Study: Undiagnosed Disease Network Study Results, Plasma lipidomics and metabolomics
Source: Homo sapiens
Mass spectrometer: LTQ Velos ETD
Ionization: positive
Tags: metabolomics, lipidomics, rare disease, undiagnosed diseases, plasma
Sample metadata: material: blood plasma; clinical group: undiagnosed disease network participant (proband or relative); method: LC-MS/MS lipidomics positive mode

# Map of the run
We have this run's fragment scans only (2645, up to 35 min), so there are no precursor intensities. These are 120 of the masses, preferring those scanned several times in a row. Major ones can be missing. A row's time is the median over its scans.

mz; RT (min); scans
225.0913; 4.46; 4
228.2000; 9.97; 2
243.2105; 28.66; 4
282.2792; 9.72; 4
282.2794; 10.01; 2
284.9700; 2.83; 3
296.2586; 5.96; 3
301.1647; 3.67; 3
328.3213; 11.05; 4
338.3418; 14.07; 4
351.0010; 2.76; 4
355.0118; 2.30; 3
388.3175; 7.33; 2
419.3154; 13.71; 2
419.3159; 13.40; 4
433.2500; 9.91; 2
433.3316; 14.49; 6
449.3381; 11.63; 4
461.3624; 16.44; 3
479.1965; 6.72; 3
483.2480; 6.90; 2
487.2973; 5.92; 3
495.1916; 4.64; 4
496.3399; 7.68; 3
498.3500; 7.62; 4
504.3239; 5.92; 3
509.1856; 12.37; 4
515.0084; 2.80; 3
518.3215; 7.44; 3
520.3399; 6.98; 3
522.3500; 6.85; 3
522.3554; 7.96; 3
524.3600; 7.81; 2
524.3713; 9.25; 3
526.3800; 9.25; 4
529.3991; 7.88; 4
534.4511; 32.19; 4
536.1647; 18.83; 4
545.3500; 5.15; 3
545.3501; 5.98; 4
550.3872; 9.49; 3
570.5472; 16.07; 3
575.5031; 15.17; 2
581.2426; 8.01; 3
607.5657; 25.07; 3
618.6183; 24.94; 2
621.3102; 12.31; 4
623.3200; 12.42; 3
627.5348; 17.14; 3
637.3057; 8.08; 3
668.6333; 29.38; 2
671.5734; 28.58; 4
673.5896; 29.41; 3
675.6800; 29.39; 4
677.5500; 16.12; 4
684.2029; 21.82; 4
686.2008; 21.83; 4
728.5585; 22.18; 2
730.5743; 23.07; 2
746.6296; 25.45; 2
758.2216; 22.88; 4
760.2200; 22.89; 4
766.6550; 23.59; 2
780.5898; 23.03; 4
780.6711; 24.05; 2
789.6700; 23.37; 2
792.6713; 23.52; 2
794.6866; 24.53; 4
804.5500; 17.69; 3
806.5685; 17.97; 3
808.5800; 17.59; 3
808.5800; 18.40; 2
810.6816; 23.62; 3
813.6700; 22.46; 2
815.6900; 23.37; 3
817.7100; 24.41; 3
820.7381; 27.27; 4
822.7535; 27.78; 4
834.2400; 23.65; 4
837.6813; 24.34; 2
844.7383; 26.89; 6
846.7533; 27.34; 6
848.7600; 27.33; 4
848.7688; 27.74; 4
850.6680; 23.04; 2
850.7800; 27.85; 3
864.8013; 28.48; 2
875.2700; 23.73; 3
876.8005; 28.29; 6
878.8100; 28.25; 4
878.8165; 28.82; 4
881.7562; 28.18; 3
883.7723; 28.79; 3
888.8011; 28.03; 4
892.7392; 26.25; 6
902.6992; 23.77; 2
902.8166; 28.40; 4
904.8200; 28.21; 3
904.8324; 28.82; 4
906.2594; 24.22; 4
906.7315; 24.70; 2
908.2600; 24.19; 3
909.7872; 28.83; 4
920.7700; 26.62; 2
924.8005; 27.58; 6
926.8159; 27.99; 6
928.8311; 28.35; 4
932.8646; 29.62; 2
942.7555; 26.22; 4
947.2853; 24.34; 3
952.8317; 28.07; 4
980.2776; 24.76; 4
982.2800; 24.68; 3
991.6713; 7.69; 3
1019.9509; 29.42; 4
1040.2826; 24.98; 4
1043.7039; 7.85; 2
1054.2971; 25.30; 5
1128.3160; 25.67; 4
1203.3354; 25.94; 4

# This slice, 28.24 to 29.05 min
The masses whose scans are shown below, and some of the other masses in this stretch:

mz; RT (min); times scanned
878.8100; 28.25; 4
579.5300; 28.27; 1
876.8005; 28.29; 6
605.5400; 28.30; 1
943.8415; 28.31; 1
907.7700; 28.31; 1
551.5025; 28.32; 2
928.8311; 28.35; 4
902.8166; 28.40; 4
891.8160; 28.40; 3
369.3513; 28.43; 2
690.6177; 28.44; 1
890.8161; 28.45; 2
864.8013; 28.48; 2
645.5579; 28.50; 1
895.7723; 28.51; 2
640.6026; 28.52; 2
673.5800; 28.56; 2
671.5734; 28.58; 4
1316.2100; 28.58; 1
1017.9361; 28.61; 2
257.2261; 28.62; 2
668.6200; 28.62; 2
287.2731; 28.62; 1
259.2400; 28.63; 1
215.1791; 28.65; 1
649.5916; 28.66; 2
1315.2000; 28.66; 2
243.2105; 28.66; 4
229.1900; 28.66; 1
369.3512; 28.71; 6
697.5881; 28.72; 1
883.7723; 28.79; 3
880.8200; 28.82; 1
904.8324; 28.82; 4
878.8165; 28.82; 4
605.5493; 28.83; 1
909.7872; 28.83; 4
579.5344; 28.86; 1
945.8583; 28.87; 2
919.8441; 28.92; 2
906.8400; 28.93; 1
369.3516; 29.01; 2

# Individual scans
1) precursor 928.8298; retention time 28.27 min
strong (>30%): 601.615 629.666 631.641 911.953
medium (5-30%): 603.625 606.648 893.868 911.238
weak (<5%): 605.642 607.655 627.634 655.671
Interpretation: Tentative composition C59H110NO6+.

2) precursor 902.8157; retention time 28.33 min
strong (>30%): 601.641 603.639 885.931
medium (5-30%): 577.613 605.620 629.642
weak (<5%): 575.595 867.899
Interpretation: Composition C57H108NO6+; not identified further.

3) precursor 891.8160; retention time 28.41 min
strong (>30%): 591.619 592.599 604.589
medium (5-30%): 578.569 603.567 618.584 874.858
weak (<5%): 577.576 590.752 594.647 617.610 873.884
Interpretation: Tentative composition C56H108NO6+. What was isolated is the M+1 isotope of that ion.

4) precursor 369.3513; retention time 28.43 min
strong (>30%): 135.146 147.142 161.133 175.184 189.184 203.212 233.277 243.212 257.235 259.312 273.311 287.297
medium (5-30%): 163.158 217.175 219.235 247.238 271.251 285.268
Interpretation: Composition C27H45+; not identified further. A better scan would help confirm this. Much of the strong signal is not assigned to this ion.

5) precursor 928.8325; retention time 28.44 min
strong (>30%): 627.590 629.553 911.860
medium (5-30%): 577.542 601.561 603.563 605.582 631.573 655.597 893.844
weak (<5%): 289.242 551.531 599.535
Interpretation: Composition C59H110NO6+; not identified further.

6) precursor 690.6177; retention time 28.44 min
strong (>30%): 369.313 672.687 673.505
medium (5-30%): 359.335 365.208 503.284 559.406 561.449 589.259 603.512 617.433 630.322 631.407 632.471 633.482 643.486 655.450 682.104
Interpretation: Tentative composition C47H80NO2+. A better scan would help confirm this.

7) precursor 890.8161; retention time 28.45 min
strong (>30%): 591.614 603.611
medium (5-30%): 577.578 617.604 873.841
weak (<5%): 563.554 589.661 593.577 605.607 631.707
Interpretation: Tentative composition C56H108NO6+.

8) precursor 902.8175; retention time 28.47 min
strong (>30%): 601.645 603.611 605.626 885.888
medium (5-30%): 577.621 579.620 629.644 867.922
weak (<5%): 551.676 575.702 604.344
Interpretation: Likely formula C57H104O6 ([M+NH4]+, ion C57H108NO6+).

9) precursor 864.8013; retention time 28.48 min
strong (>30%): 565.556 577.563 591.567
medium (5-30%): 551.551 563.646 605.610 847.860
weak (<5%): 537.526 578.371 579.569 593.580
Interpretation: Tentative composition C54H106NO6+. A better scan would help confirm this.

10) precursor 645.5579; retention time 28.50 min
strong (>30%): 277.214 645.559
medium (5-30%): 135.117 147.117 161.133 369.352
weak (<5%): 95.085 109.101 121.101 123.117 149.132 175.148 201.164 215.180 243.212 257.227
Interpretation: A weak lead: CE 16:1, C43H74O2, [M+Na]+.
Peaks:
  645.559: C43H74NaO2+ precursor
  369.352: C27H45+
  277.214: C16H30NaO2+
  175.148: C13H19+
  161.133: C12H17+
  149.132: C11H17+
  147.117: C11H15+
  135.117: C10H15+
  109.101: C8H13+

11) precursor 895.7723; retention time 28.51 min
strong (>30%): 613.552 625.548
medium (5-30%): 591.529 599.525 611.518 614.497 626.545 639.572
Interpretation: Likely formula C56H104O6 ([M+Na]+, ion C56H104NaO6+). Class: Glycerolipids. A better scan would help confirm this.
Peaks:
  613.552: C39H74NaO3+
  599.525: C36H71O6+

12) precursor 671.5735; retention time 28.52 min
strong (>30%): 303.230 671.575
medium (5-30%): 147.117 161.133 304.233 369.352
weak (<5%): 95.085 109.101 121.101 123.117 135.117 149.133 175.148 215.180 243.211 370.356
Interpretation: A weak lead: CE 18:2, C45H76O2, [M+Na]+.
Peaks:
  671.575: C45H76NaO2+ precursor
  369.352: C27H45+
  303.230: C18H32NaO2+
  161.133: C12H17+
  149.133: C11H17+
  147.117: C11H15+
  135.117: C10H15+

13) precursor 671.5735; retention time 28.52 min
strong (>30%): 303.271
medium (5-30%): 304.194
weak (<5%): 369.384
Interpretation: Composition C45H76NaO2+; not identified further. A better scan would help confirm this.

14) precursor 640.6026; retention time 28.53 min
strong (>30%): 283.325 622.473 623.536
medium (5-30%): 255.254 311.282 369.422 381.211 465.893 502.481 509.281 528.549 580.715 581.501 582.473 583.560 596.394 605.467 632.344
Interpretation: Appears at about the same time as scan 10, and the two masses fit one molecule, C43H74O2, as [M+Na]+ there and [M+NH4]+ here. The ion is then C43H78NO2+.

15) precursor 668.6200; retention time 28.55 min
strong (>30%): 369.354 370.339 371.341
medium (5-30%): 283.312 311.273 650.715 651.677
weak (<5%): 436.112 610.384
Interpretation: Tentative composition C41H82NO5+. A better scan would help confirm this. Much of the strong signal is not assigned to this ion.

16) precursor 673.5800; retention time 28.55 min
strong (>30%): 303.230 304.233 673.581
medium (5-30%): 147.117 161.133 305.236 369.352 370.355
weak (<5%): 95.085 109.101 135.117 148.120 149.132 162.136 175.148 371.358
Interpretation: Composition C45H76NaO2+; not identified further. What was isolated is the M+2 isotope of that ion.

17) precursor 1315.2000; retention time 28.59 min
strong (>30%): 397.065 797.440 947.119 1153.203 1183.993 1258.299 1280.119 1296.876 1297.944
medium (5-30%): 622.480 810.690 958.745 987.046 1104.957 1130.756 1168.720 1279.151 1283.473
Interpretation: Composition C90H156NO4+; not identified further. This ion alone may not settle the call.

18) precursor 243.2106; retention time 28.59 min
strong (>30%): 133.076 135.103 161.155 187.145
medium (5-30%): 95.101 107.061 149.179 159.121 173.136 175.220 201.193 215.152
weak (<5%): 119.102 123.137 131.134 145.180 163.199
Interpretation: Composition C18H27+; not identified further. A better scan would help confirm this. Much of the strong signal is not assigned to this ion.

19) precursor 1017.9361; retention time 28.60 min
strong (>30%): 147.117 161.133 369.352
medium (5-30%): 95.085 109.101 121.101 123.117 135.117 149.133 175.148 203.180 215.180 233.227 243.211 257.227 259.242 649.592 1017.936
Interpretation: Small ions: 161.133 C12H17+, 149.133 C11H17+, 147.117 C11H15+, 135.117 C10H15+, 123.117 C9H15+, 121.101 C9H13+, 109.101 C8H13+, 95.085 C7H11+. No confident formula. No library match.

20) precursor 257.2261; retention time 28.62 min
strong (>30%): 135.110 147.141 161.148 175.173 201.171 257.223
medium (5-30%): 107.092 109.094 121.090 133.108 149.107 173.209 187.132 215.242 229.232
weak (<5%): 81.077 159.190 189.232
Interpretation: Neutral losses: CO to 229.232. No confident formula. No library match.

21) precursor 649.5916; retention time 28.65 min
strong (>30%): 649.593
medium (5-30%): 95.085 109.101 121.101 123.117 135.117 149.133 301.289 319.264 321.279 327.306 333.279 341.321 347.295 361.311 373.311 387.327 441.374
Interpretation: Comes out with scan 12, and together they fit one molecule, C45H76O2, as [M+Na]+ there and [M+H]+ here. A weak lead: CE 18:2, C45H76O2, [M+H]+.
Peaks:
  649.593: C45H77O2+ precursor
  441.374: C30H49O2+
  387.327: C26H43O2+
  373.311: C25H41O2+
  361.311: C24H41O2+
  347.295: C23H39O2+
  341.321: C25H41+
  333.279: C22H37O2+
  327.306: C24H39+
  321.279: C21H37O2+
  319.264: C21H35O2+
  301.289: C22H37+
  149.133: C11H17+
  135.117: C10H15+
  123.117: C9H15+
  121.101: C9H13+
  109.101: C8H13+
  95.085: C7H11+

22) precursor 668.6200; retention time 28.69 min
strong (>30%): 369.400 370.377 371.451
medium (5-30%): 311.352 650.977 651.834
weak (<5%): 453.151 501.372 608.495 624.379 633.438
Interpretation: Tentative composition C41H82NO5+. A better scan would help confirm this.

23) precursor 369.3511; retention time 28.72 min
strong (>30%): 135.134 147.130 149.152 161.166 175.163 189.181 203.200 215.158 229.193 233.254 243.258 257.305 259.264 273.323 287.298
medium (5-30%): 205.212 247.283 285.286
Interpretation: Tentative composition C27H45+. A better scan would help confirm this. Much of the strong signal is not assigned to this ion.

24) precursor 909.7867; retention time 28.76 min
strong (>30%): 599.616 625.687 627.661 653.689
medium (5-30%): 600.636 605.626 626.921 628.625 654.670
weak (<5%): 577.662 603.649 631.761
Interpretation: Composition C57H106NaO6+; not identified further. A better scan would help confirm this.

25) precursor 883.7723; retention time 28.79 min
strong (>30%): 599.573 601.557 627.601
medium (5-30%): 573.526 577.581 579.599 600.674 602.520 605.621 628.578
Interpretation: Composition C55H104NaO6+; not identified further. A better scan would help confirm this.
Peaks:
  605.621: C41H81O2+
  601.557: C40H73O3+
  599.573: C39H76NaO2+
  573.526: C38H69O3+

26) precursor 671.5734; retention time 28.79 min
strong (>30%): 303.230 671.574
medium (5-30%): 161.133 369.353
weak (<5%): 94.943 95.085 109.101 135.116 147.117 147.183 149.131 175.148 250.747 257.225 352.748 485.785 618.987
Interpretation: A weak lead: CE 18:2, C45H76O2, [M+Na]+.
Peaks:
  671.574: C45H76NaO2+ precursor
  369.353: C27H45+
  303.230: C18H32NaO2+
  161.133: C12H17+
  147.117: C11H15+
  109.101: C8H13+

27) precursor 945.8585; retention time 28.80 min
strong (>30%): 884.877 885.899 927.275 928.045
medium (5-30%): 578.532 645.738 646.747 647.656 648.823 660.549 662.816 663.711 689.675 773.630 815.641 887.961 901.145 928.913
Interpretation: Tentative composition C59H113N2O6+. This ion alone may not settle the call.

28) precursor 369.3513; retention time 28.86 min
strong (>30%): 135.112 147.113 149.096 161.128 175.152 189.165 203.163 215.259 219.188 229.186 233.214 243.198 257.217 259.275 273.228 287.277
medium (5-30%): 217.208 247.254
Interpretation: Tentative composition C27H45+. A better scan would help confirm this. Much of the strong signal is not assigned to this ion.

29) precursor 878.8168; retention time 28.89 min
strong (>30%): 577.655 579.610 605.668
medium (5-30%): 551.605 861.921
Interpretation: Tentative composition C55H108NO6+. A better scan would help confirm this.
Peaks:
  579.610: C39H79O2+

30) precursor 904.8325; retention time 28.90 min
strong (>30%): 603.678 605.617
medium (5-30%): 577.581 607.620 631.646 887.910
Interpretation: Tentative composition C57H110NO6+. A better scan would help confirm this. Much of the strong signal is not assigned to this ion.

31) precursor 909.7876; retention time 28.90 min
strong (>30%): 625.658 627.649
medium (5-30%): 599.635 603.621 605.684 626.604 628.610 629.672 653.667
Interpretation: Composition C57H106NaO6+; not identified further. A better scan would help confirm this.

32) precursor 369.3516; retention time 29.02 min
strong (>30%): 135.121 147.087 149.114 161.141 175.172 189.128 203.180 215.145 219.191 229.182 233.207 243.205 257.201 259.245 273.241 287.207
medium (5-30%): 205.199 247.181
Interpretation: Tentative composition C27H45+. A better scan would help confirm this. Much of the strong signal is not assigned to this ion.

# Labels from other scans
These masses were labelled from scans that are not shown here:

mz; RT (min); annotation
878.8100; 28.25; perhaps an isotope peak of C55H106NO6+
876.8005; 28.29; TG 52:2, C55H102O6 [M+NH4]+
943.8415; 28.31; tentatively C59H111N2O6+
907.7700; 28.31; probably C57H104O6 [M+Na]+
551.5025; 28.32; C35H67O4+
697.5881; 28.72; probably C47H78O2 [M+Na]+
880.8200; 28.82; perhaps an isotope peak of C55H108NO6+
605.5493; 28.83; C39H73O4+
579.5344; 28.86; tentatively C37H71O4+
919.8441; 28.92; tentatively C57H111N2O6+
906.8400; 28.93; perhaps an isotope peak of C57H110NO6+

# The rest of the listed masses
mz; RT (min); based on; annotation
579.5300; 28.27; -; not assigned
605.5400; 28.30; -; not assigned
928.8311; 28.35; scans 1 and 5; tentatively C59H110NO6+
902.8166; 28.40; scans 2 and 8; probably C57H104O6 [M+NH4]+
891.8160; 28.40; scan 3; perhaps an isotope peak of C56H108NO6+
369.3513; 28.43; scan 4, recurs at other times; probably C27H45+ (the spectrum may be mixed) (perhaps background, or a peak's tail)
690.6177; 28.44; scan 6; tentatively C47H80NO2+
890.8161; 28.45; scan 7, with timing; probably [M+NH4]+ of the molecule that gives 895.7723 (C56H104O6)
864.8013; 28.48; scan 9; tentatively C54H106NO6+
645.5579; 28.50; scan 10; tentatively CE 16:1, C43H74O2 [M+Na]+
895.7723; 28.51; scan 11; probably C56H104O6 [M+Na]+
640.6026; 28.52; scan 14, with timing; probably [M+NH4]+ of the molecule that gives 645.5579 (tentatively CE 16:1)
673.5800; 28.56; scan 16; perhaps an isotope peak of C45H76NaO2+
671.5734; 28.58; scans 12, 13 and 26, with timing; probably [M+Na]+ of the molecule that gives 649.5916 (tentatively CE 18:2)
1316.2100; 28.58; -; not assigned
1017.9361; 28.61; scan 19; not assigned
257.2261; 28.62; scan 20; not assigned
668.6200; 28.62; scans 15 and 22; tentatively C41H82NO5+ (the spectrum may be mixed)
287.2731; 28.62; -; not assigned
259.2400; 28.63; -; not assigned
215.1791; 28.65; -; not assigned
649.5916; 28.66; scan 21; tentatively CE 18:2, C45H76O2 [M+H]+
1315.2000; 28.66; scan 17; probably C90H156NO4+
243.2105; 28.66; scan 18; probably C18H27+ (the spectrum may be mixed)
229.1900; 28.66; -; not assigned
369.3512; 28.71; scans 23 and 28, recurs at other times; tentatively C27H45+ (the spectrum may be mixed) (perhaps background, or a peak's tail)
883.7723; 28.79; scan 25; probably C55H104NaO6+
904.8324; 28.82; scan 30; tentatively C57H110NO6+ (the spectrum may be mixed)
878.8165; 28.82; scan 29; tentatively C55H108NO6+
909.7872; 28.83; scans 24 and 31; probably C57H106NaO6+
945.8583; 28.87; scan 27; tentatively C59H113N2O6+
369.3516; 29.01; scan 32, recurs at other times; tentatively C27H45+ (the spectrum may be mixed) (perhaps background, or a peak's tail)

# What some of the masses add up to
- At 28.50 min, 2 masses probably come from one molecule, tentatively CE 16:1 (C43H74O2): 645.5579 [M+Na]+ and 640.6026 [M+NH4]+.
- At 28.51 min, 2 masses probably come from one molecule, C56H104O6: 895.7723 [M+Na]+ and 890.8161 [M+NH4]+.
- At 28.66 min, 2 masses probably come from one molecule, tentatively CE 18:2 (C45H76O2): 649.5916 [M+H]+ and 671.5734 [M+Na]+.